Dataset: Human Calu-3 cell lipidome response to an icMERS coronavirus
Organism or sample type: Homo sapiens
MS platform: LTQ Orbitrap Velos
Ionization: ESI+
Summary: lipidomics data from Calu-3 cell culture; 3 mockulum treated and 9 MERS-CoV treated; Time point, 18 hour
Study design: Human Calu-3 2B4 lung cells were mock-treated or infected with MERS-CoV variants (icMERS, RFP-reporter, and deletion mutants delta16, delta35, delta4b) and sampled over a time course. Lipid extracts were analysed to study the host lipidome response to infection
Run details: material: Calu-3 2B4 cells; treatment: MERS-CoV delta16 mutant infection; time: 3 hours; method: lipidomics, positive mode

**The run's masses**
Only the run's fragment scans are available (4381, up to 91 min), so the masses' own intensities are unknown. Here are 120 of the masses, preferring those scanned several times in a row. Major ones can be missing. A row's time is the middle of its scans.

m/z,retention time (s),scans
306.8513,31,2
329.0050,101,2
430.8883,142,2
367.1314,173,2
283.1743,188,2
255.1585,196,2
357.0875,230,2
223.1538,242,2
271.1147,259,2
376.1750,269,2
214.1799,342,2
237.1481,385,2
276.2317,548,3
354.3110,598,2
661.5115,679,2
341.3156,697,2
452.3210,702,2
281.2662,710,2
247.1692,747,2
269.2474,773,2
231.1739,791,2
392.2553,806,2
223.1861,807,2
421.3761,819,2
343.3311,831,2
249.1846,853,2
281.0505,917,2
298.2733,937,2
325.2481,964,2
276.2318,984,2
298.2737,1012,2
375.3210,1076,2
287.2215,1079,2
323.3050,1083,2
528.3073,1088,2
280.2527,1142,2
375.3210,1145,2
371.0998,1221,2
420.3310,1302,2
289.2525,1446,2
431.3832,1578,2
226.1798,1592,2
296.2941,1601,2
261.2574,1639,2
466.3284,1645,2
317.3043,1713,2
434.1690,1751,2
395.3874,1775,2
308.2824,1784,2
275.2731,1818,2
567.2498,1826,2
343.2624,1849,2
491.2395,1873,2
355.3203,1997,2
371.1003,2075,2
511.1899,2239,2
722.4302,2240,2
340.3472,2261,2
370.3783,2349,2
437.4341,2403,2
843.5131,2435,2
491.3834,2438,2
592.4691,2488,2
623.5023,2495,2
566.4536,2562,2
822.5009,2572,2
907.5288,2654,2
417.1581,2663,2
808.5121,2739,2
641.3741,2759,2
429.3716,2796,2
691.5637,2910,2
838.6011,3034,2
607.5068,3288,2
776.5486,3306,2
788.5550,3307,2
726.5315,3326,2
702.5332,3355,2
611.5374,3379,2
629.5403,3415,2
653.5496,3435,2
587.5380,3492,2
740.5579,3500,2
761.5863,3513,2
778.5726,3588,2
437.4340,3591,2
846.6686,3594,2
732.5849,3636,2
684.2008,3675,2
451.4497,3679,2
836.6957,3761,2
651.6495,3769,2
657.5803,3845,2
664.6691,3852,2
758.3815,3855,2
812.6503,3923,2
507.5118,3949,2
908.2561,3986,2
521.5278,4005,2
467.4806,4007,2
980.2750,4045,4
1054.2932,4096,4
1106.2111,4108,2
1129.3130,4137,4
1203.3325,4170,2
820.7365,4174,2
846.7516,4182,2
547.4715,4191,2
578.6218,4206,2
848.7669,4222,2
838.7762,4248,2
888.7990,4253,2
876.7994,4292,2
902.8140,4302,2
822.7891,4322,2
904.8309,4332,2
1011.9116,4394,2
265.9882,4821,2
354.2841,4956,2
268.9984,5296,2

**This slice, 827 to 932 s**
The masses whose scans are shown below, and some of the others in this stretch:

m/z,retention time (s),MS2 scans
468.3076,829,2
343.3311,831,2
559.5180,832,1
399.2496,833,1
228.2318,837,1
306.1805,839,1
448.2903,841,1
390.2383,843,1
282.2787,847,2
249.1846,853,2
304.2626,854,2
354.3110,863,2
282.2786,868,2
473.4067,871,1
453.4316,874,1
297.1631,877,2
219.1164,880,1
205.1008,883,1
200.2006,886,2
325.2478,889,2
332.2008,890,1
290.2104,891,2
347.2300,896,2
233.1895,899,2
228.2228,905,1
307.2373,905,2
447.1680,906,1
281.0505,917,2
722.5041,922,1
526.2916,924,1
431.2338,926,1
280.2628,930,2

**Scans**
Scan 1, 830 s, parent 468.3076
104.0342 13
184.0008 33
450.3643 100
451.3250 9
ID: Best ion formula, uncertain: C22H47NO7P+. Much of the strong signal is not assigned to this ion.

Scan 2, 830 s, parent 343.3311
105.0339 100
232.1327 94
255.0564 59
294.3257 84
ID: Best ion formula, uncertain: C20H43N2O2+.

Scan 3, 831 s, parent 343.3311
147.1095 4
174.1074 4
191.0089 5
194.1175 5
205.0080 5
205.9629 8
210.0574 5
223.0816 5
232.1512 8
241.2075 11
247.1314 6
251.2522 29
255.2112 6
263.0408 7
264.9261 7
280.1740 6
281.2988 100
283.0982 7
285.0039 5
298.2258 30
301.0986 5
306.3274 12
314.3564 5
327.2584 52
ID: Best ion formula, uncertain: C20H43N2O2+. Much of the strong signal is not assigned to this ion.

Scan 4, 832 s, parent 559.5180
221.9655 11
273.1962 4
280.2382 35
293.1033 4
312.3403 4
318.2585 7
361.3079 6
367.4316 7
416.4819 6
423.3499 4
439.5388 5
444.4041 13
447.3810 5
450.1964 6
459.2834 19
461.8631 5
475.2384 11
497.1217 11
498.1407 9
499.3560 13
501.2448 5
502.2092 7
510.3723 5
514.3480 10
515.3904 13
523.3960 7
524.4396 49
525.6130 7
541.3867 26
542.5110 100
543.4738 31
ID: Best ion formula, uncertain: C36H67N2O2+. This scan alone may not settle the call. Much of the strong signal is not assigned to this ion.

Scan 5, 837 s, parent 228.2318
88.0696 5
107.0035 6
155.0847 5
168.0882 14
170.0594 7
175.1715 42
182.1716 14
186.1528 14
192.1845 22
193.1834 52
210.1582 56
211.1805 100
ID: Best ion formula, uncertain: C14H30NO+. This scan alone may not settle the call.

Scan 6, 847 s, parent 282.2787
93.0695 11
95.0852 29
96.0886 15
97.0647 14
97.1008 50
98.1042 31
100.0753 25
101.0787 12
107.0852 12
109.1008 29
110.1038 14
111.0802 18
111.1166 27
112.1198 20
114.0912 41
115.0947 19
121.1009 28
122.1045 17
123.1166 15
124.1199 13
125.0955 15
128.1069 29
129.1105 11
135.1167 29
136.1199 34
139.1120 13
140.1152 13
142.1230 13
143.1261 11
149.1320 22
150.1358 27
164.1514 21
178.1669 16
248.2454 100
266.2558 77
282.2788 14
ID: Composition C18H36NO+; not identified further. Much of the strong signal is not assigned to this ion.

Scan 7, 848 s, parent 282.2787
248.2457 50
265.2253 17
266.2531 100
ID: Best ion formula, uncertain: C18H36NO+. Much of the strong signal is not assigned to this ion.

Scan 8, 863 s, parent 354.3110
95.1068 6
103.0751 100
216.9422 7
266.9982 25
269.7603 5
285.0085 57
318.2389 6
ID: Likely siloxane background ion.

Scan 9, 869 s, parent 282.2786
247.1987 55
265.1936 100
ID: Best ion formula, uncertain: C18H36NO+. Much of the strong signal is not assigned to this ion.

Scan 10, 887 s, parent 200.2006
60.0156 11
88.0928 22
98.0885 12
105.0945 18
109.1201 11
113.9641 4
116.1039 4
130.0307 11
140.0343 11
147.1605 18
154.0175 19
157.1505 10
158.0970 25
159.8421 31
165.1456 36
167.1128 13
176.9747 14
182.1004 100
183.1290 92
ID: Best ion formula, uncertain: C12H26NO+.

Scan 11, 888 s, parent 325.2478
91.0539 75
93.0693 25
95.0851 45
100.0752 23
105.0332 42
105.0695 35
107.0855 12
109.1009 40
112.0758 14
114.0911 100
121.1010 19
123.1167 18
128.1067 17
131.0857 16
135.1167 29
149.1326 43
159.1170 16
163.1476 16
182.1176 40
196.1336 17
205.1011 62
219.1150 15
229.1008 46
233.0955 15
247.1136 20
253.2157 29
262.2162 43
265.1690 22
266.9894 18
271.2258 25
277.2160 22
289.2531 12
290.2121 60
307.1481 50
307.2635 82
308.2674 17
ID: Best ion formula, uncertain: C18H33N2O3+. This scan alone may not settle the call.
Peaks: 290.2121: C18H28NO2+; 271.2258: C16H31O3+; 262.2162: C17H28NO+; 253.2157: C16H29O2+; 196.1336: C11H18NO2+; 182.1176: C10H16NO2+; 163.1476: C12H19+; 159.1170: C12H15+; 149.1326: C11H17+; 135.1167: C10H15+; 131.0857: C10H11+; 128.1067: C7H14NO+; 123.1167: C9H15+; 121.1010: C9H13+; 114.0911: C6H12NO+; 112.0758: C6H10NO+; 109.1009: C8H13+; 107.0855: C8H11+; 105.0695: C8H9+; 105.0332: C7H5O+; 100.0752: C5H10NO+; 95.0851: C7H11+; 93.0693: C7H9+; 91.0539: C7H7+

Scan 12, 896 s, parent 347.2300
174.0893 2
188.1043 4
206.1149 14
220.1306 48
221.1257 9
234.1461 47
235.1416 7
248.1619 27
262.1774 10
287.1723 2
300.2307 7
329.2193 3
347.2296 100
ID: Best ion formula, uncertain: C18H32N2NaO3+.
Peaks: 347.2296: C18H32N2NaO3+ (precursor); 329.2193: C18H30N2NaO2+; 287.1723: C15H24N2NaO2+; 262.1774: C14H25NNaO2+; 248.1619: C13H23NNaO2+; 235.1416: C11H20N2NaO2+; 234.1461: C12H21NNaO2+; 221.1257: C10H18N2NaO2+; 220.1306: C11H19NNaO2+; 206.1149: C10H17NNaO2+; 188.1043: C10H15NNaO+; 174.0893: C9H13NNaO+

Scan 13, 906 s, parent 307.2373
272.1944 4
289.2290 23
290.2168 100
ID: Composition C18H31N2O2+; not identified further. This scan alone may not settle the call. Much of the strong signal is not assigned to this ion.

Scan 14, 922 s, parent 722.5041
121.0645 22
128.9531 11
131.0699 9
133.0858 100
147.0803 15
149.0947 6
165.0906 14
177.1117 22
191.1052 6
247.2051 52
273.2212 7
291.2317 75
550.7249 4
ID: Tentatively CCCCCCCCCc1ccc(OCCOCCOCCOCCOCCOCCOCCOCCOCCOCCOCCO)cc1 or a related isomer (C37H68O12, [M+NH4]+).
Peaks: 291.2317: C19H31O2+; 273.2212: C19H29O+; 247.2051: C17H27O+; 177.1117: C8H17O4+; 165.0906: C10H13O2+; 147.0803: C10H11O+; 133.0858: C6H13O3+; 131.0699: C6H11O3+; 121.0645: C8H9O+
Structure candidates for C37H68O12 [M+NH4]+, most likely first: CCCCCCCCCc1ccc(OCCOCCOCCOCCOCCOCCOCCOCCOCCOCCOCCO)cc1 39%; CCCCCCC(C)(C)c1ccc(OCCOCCOCCOCCOCCOCCOCCOCCOCCOCCOCCO)cc1 5%; CCC(C)CCC(CC)c1ccc(OCCOCCOCCOCCOCCOCCOCCOCCOCCOCCOCCO)cc1 5%; CCCCCC(C)(CC)c1ccc(OCCOCCOCCOCCOCCOCCOCCOCCOCCOCCOCCO)cc1 4%; something else 47%

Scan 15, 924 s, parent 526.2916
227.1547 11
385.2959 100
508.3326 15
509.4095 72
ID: Best ion formula, uncertain: C27H45NO7P+. This scan alone may not settle the call.

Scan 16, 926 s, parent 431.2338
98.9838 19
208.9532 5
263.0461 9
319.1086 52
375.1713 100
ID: Neutral losses: C4H8 to 375.1713. Formula candidates: C25H36O4P+ 0.53. Top candidate: [M+H]+ of C25H35O4P. Under C25H36O4P+: fragments: 375.1713 C21H28O4P+, 319.1086 C17H20O4P+, 263.0461 C13H12O4P+, 98.9838 H4O4P+.

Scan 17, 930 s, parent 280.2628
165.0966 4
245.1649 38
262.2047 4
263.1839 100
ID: Composition C18H34NO+; not identified further. This ion alone may not settle the call. Much of the strong signal is not assigned to this ion.

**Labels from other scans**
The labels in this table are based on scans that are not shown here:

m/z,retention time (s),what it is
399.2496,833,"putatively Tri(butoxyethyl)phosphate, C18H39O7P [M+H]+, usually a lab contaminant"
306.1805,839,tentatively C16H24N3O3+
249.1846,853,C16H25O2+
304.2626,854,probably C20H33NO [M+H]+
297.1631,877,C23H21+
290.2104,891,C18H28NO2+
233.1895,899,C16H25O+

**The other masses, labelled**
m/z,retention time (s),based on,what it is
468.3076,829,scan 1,tentatively C22H47NO7P+ (the spectrum may be mixed)
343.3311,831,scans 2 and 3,tentatively C20H43N2O2+
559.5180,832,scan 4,tentatively C36H67N2O2+ (the spectrum may be mixed)
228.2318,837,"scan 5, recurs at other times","tentatively C14H30NO+ (perhaps background, or a peak's tail)"
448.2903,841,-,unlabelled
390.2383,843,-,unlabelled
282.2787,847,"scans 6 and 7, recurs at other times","probably C18H36NO+ (the spectrum may be mixed) (perhaps background, or a peak's tail)"
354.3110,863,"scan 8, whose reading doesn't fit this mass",unlabelled
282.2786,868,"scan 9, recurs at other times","tentatively C18H36NO+ (the spectrum may be mixed) (perhaps background, or a peak's tail)"
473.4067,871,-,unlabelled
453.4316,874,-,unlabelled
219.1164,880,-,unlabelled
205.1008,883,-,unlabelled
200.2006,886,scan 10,tentatively C12H26NO+
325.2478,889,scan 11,tentatively C18H33N2O3+
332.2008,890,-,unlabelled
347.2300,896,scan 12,tentatively C18H32N2NaO3+
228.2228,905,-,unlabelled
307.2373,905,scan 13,probably C18H31N2O2+ (the spectrum may be mixed)
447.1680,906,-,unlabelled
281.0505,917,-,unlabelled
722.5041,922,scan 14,"tentatively CCCCCCCCCc1ccc(OCCOCCOCCOCCOCCOCCOCCOCCOCCOCCOCCO)cc1 or an isomer, C37H68O12 [M+NH4]+, usually a lab contaminant"
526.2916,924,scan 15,tentatively C27H45NO7P+
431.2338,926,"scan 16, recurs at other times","unlabelled (perhaps background, or a peak's tail)"
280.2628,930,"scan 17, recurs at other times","probably C18H34NO+ (the spectrum may be mixed) (perhaps background, or a peak's tail)"